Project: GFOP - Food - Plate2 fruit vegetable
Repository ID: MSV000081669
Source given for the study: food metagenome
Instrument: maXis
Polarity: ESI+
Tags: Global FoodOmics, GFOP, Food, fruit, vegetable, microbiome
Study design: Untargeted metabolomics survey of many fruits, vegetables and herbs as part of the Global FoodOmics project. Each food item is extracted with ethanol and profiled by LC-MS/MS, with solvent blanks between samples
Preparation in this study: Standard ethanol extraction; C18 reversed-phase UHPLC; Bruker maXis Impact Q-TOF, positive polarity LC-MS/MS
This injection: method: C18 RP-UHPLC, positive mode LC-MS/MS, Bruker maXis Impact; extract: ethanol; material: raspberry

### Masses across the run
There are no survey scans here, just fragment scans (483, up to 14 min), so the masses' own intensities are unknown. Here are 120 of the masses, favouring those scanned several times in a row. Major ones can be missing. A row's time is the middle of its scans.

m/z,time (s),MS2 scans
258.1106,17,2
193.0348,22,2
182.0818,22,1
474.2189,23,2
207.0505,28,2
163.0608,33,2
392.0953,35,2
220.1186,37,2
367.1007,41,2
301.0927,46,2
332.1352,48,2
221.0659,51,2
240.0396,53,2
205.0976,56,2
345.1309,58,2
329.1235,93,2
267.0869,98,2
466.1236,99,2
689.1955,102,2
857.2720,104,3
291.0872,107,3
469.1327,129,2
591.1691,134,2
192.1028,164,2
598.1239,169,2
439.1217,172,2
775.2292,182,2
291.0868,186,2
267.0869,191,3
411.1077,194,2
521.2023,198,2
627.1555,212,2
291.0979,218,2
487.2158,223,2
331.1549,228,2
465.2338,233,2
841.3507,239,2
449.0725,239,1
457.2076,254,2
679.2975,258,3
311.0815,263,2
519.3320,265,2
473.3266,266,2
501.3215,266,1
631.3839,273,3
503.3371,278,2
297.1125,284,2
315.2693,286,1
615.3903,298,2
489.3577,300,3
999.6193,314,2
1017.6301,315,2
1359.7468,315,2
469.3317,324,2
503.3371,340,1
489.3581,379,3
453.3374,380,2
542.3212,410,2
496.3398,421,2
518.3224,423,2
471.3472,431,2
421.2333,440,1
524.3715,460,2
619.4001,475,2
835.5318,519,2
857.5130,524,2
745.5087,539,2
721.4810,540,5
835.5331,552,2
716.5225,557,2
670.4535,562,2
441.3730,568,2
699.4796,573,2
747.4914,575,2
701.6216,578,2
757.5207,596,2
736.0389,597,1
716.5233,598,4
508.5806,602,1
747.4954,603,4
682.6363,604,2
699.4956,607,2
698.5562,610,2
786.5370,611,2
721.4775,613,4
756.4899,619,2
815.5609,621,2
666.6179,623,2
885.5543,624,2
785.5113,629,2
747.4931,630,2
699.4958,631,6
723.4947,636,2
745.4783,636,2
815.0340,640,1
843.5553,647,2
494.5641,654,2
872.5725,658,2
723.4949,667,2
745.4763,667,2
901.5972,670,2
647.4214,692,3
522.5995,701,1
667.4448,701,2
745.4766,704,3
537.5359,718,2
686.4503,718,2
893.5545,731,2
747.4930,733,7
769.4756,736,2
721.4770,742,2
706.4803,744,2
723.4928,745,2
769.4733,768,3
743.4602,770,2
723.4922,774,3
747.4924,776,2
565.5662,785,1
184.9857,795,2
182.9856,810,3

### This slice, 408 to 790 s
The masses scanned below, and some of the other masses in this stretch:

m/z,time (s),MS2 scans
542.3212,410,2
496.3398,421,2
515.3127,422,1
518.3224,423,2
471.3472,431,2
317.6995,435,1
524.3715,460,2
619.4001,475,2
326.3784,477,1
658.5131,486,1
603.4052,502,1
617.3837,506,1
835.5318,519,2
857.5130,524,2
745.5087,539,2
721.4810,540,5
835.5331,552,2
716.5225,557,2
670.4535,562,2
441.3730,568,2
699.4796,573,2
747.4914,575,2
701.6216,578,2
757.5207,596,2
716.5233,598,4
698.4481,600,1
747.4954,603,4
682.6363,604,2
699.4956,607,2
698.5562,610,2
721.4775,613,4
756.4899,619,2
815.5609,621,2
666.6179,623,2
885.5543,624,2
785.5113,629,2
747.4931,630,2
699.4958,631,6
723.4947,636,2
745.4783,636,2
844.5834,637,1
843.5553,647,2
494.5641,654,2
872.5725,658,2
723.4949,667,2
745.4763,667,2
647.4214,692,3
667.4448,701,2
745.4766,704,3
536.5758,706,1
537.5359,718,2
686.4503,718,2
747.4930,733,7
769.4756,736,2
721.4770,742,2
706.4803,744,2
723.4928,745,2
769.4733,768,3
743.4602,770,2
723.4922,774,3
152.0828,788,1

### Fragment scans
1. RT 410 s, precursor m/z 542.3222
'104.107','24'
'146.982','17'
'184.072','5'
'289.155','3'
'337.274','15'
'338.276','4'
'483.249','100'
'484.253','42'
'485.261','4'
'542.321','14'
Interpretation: Likely formula C26H50NO7P ([M+Na]+, ion C26H50NNaO7P+). (p = 0.99). Class: Glycerophospholipids.
Peak assignments: 542.321 C26H50NNaO7P+ (precursor); 483.249 C23H41NaO7P+; 337.274 C21H37O3+; 146.982 C2H5NaO4P+; 104.107 C5H14NO+

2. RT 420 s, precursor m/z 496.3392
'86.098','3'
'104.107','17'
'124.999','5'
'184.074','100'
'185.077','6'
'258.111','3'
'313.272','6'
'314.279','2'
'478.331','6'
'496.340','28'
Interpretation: Lipid: LPC 16:0 (C24H50NO7P, [M+H]+).
Peak assignments: 496.340 C24H51NO7P+ (precursor); 478.331 C24H49NO6P+; 184.074 C5H15NO4P+; 124.999 C2H6O4P+; 104.107 C5H14NO+

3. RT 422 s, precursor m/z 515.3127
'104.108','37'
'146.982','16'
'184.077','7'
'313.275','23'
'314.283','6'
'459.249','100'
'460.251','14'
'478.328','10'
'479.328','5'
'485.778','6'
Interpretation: Mass differences fit C4H8 to 459.249. Small ions: 104.108 C5H14NO+.

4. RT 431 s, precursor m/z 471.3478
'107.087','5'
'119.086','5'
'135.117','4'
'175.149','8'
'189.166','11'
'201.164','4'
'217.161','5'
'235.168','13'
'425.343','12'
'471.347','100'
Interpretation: Likely enoxolone, CC1(C(=O)O)CCC2(C)CCC3(C)C(=CC(=O)C4C5(C)CCC(O)C(C)(C)C5CCC43C)C2C1 (C30H46O4, [M+H]+).

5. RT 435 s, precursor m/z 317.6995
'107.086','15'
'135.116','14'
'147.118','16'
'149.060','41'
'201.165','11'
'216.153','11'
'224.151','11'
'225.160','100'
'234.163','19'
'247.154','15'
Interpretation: Small ions: 107.086 C8H11+.

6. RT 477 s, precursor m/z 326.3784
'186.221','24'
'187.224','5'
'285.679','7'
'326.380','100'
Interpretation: Didecyl-dimethylammonium, CCCCCCCCCC[N+](C)(C)CCCCCCCCCC or a close isomer (C22H48N, [M]+). (p = 0.96).
Peak assignments: 326.380 C22H48N+ (precursor); 186.221 C12H28N+

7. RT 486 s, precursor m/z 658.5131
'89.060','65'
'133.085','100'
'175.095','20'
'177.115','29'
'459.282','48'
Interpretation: Best ion formula, uncertain: C33H72NO11+. (p = 0.78).
Peak assignments: 459.282 C20H43O11+; 177.115 C11H15NO+•; 133.085 C6H13O3+; 89.060 C4H9O2+

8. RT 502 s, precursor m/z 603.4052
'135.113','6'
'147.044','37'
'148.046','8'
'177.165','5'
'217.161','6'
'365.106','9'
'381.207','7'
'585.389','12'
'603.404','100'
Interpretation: Best ion formula, uncertain: C39H55O5+.

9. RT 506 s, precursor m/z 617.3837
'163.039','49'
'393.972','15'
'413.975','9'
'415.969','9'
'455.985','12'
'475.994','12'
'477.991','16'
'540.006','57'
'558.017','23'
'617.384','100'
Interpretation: Best ion formula, uncertain: C39H53O6+.

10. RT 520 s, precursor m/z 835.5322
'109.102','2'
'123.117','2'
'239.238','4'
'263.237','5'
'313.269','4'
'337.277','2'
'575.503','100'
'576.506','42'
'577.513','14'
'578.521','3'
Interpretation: A weak lead: PI 34:2, C43H79O13P, [M+H]+. (p = 0.57).
Peak assignments: 575.503 C37H67O4+; 263.237 C18H31O+; 239.238 C16H31O+

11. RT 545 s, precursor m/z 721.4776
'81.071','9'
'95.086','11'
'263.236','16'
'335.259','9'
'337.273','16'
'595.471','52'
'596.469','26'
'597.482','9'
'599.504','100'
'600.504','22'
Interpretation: Likely formula C39H71O8P ([M+Na]+, ion C39H71NaO8P+). (p = 0.86).
Peak assignments: 599.504 C37H68NaO4+; 337.273 C21H37O3+; 335.259 C21H35O3+; 95.086 C7H11+; 81.071 C6H9+

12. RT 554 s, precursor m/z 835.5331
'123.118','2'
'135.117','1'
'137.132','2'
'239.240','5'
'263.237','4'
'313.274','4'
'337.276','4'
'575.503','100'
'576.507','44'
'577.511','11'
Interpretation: A weak lead: PI 34:2, C43H79O13P, [M+H]+. (p = 0.57).
Peak assignments: 575.503 C37H67O4+; 313.274 C19H37O3+

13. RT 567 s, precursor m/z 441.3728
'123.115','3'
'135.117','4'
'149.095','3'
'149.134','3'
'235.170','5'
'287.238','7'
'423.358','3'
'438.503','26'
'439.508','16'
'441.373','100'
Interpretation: The ion is C30H49O2+.

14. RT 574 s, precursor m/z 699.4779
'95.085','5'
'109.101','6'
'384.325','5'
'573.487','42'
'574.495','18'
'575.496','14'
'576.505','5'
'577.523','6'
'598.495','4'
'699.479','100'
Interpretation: Small ions: 109.101 C8H13+, 95.085 C7H11+.

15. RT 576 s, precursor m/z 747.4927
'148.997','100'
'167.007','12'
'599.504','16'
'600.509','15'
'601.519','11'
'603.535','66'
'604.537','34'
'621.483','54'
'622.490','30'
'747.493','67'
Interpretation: Likely formula C41H73O8P ([M+Na]+, ion C41H73NaO8P+). (p = 0.97).
Peak assignments: 747.493 C41H73NaO8P+ (precursor); 603.535 C39H71O4+; 148.997 C2H7NaO4P+

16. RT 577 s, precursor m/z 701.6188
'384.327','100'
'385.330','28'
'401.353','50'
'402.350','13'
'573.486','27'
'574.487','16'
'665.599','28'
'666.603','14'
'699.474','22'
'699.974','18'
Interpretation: Best ion formula, uncertain: C44H81N2O4+. (p = 0.52).
Ranked candidates for C44H80N2O4 [M+H]+: 0.14 CCCCCCC(O)CCCCCCCCCCC(=O)NCc1cccc(CNC(=O)CCCCCCCCCCC(O)CCCCCC)c1; 0.08 CCCCCCC(O)CCCCCCCCCCC(=O)NCc1ccc(CNC(=O)CCCCCCCCCCC(O)CCCCCC)cc1; 0.78 something else
Peak assignments: 665.599 C44H77N2O2+; 402.350 C27H46O2+•; 401.353 C26H45N2O+; 384.327 C26H42NO+

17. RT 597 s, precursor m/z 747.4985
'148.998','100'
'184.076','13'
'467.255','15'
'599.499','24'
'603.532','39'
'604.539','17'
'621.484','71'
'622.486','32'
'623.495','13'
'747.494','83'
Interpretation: Likely formula C41H73O8P ([M+Na]+, ion C41H73NaO8P+). (p = 0.94).
Peak assignments: 747.494 C41H73NaO8P+ (precursor); 599.499 C37H68NaO4+; 148.998 C2H7NaO4P+

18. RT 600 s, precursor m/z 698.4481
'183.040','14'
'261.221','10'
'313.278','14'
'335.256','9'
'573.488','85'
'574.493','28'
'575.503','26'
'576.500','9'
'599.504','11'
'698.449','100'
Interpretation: Unknown.

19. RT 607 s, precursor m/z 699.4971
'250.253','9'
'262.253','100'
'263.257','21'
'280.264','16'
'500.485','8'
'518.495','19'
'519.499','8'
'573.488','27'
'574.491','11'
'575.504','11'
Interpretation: Best ion formula, uncertain: C39H72O8P+. Another ion of the same compound would help confirm this. Some main peaks are unassigned, so the spectrum may be mixed.

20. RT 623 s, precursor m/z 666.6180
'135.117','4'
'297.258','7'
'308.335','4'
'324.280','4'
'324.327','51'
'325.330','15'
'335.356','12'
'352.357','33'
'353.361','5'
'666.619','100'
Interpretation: Candidate ion formulas, none certain: C45H80NO2+ 0.84. If C45H80NO2+: assigned product ions: 352.357 C23H46NO+, 324.327 C21H42NO+, 297.258 C22H33+, 135.117 C10H15+.

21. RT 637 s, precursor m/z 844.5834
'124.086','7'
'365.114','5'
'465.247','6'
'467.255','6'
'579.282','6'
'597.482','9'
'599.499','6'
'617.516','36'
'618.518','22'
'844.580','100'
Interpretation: Small ions: 124.086 C6H10N3+.

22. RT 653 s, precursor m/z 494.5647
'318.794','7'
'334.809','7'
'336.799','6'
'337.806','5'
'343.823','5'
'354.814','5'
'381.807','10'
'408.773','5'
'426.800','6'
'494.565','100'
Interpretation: Reads as inorganic or metal-containing ion. (p = 0.65)

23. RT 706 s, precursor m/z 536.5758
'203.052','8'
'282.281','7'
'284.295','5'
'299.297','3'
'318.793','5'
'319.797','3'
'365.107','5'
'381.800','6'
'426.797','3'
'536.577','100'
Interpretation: Best ion formula, uncertain: C36H74NO+. A better scan would help confirm this.

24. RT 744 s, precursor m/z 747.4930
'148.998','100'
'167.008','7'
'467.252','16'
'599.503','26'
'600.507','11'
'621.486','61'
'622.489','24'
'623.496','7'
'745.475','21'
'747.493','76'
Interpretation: Tentatively CCCCCC=CCC=CCCCCCCCC(=O)OCC(COP(=O)(O)OCC)OC(=O)CCCCCCCC=CCC=CCCCCC or a related isomer (C41H73O8P, [M+Na]+). (p = 0.52). Class: Glycerophospholipids.
Peak assignments: 747.493 C41H73NaO8P+ (precursor); 167.008 C2H9NaO5P+; 148.998 C2H7NaO4P+

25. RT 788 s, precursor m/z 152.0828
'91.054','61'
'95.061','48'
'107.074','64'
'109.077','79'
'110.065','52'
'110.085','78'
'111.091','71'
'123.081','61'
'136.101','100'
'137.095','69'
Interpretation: Mass differences fit HNCO to 109.077. Small ions: 123.081 C8H11O+, 109.077 C6H9N2+, 95.061 C5H7N2+, 91.054 C7H7+.

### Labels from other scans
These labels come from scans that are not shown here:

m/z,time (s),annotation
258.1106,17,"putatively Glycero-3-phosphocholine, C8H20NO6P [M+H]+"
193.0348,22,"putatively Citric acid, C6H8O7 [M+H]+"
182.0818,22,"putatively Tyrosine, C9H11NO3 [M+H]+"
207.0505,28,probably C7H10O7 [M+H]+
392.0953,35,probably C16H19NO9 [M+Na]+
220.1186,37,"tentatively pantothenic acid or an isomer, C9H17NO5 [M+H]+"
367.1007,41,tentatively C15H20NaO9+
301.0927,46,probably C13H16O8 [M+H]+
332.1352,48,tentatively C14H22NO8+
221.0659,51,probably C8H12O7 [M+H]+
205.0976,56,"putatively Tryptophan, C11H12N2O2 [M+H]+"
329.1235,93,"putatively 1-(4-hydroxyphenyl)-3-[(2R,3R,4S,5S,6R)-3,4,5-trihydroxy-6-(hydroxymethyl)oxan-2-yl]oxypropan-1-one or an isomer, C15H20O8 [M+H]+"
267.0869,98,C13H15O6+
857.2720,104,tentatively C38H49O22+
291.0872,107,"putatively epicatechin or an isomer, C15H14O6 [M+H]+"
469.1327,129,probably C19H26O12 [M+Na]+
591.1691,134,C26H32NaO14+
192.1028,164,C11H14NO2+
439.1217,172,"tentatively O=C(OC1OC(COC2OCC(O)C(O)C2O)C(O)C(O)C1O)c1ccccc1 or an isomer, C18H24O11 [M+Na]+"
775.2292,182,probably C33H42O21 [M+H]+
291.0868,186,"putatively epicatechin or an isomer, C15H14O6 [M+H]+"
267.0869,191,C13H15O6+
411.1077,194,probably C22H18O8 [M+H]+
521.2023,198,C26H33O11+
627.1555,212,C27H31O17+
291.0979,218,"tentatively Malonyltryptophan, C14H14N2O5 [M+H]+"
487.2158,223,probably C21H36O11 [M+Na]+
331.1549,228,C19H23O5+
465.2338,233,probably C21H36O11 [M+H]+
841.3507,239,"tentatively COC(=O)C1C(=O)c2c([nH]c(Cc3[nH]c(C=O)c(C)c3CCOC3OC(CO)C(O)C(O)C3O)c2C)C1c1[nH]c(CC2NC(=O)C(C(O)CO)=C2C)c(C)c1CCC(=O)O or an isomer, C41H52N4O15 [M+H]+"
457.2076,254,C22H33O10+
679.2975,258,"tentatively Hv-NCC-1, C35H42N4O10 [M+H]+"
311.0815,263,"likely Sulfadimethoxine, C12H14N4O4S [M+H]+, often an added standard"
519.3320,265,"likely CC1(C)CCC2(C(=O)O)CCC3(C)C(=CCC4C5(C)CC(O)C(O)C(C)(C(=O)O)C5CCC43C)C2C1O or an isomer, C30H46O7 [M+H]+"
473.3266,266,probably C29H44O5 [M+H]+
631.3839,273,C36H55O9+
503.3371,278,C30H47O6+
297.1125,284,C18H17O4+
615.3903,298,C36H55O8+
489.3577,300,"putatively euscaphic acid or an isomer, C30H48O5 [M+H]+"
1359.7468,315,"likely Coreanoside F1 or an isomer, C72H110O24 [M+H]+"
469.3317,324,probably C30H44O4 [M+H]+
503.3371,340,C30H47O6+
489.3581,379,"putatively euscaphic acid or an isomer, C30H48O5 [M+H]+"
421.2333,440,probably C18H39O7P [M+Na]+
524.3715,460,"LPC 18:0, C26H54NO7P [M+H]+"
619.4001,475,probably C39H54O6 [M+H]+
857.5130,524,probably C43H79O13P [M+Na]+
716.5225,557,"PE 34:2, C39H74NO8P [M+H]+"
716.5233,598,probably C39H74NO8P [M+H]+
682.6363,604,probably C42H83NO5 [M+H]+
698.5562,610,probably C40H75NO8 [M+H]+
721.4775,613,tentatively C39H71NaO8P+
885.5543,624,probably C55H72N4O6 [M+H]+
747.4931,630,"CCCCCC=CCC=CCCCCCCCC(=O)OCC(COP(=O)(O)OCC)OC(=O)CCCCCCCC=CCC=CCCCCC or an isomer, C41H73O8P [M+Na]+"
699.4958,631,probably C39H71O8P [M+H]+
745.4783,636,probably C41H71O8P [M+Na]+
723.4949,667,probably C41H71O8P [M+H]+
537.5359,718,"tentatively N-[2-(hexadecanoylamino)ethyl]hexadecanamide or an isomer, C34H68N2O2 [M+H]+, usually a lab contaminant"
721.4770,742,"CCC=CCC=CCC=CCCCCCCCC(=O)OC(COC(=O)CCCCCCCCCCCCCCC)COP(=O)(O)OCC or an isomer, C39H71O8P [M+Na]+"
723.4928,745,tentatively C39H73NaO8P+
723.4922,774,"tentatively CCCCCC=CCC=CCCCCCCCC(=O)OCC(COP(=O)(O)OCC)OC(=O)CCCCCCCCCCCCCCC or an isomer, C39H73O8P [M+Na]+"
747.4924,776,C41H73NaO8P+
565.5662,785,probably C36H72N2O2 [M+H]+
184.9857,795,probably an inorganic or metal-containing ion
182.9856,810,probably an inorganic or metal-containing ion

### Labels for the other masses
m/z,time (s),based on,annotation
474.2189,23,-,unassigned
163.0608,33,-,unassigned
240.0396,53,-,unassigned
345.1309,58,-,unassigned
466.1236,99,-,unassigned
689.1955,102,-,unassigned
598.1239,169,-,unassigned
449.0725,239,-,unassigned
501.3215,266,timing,probably [M+H-H2O]+ of the molecule that gives 519.3320 (C30H46O7)
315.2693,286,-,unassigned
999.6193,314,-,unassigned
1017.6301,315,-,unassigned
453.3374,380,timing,probably [M+H-2H2O]+ of the molecule that gives 489.3581 (putatively euscaphic acid or an isomer)
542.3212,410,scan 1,probably C26H50NO7P [M+Na]+
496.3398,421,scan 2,"LPC 16:0, C24H50NO7P [M+H]+"
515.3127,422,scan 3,unassigned
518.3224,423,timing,probably [M+Na]+ of the molecule that gives 496.3398 (LPC 16:0)
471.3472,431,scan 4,"likely enoxolone, C30H46O4 [M+H]+"
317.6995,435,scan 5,unassigned
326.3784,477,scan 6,"Didecyl-dimethylammonium or an isomer, C22H48N [M]+, usually a lab contaminant"
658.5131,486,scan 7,tentatively C33H72NO11+
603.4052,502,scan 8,tentatively C39H55O5+
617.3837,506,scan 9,tentatively C39H53O6+
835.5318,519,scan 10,"tentatively PI 34:2, C43H79O13P [M+H]+"
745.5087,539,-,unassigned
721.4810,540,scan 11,probably C39H71O8P [M+Na]+
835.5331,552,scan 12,"tentatively PI 34:2, C43H79O13P [M+H]+"
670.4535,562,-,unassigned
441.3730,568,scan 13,probably C30H49O2+
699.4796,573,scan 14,unassigned
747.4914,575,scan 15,probably C41H73O8P [M+Na]+
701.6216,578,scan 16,tentatively C44H81N2O4+
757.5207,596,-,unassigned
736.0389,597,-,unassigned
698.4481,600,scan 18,unassigned
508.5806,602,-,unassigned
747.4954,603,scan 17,probably C41H73O8P [M+Na]+
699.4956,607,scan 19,tentatively C39H72O8P+ (the spectrum may be mixed)
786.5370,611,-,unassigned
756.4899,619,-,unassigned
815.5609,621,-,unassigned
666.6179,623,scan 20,unassigned
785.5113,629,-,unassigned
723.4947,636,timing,probably [M+H]+ of the molecule that gives 745.4783 (C41H71O8P)
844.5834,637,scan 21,unassigned
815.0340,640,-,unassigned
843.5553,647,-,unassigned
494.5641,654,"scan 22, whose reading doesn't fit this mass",unassigned
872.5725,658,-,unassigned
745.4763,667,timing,probably [M+Na]+ of the molecule that gives 723.4949 (C41H71O8P)
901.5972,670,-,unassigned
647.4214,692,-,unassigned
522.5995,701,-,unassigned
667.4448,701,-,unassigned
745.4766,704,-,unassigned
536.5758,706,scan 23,tentatively C36H74NO+
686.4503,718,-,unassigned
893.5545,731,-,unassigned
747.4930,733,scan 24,"tentatively CCCCCC=CCC=CCCCCCCCC(=O)OCC(COP(=O)(O)OCC)OC(=O)CCCCCCCC=CCC=CCCCCC or an isomer, C41H73O8P [M+Na]+"
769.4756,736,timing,probably [M+2Na-H]+ of the molecule that gives 747.4930 (C41H73O8P)
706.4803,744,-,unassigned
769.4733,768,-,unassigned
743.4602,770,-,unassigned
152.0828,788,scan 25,unassigned

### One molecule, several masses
- At 265 s, 2 masses probably come from one molecule, likely CC1(C)CCC2(C(=O)O)CCC3(C)C(=CCC4C5(C)CC(O)C(O)C(C)(C(=O)O)C5CCC43C)C2C1O or an isomer (C30H46O7): 519.3320 [M+H]+ and 501.3215 [M+H-H2O]+.
- At 379 s, 2 masses probably come from one molecule, putatively euscaphic acid or an isomer (C30H48O5): 489.3581 [M+H]+ and 453.3374 [M+H-2H2O]+.
- At 421 s, 2 masses probably come from one molecule, LPC 16:0 (C24H50NO7P): 496.3398 [M+H]+ and 518.3224 [M+Na]+.
- At 636 s, 2 masses probably come from one molecule, C41H71O8P: 745.4783 [M+Na]+ and 723.4947 [M+H]+.
- At 667 s, 2 masses probably come from one molecule, C41H71O8P: 723.4949 [M+H]+ and 745.4763 [M+Na]+.
- At 733 s, 2 masses probably come from one molecule, tentatively CCCCCC=CCC=CCCCCCCCC(=O)OCC(COP(=O)(O)OCC)OC(=O)CCCCCCCC=CCC=CCCCCC or an isomer (C41H73O8P): 747.4930 [M+Na]+ and 769.4756 [M+2Na-H]+.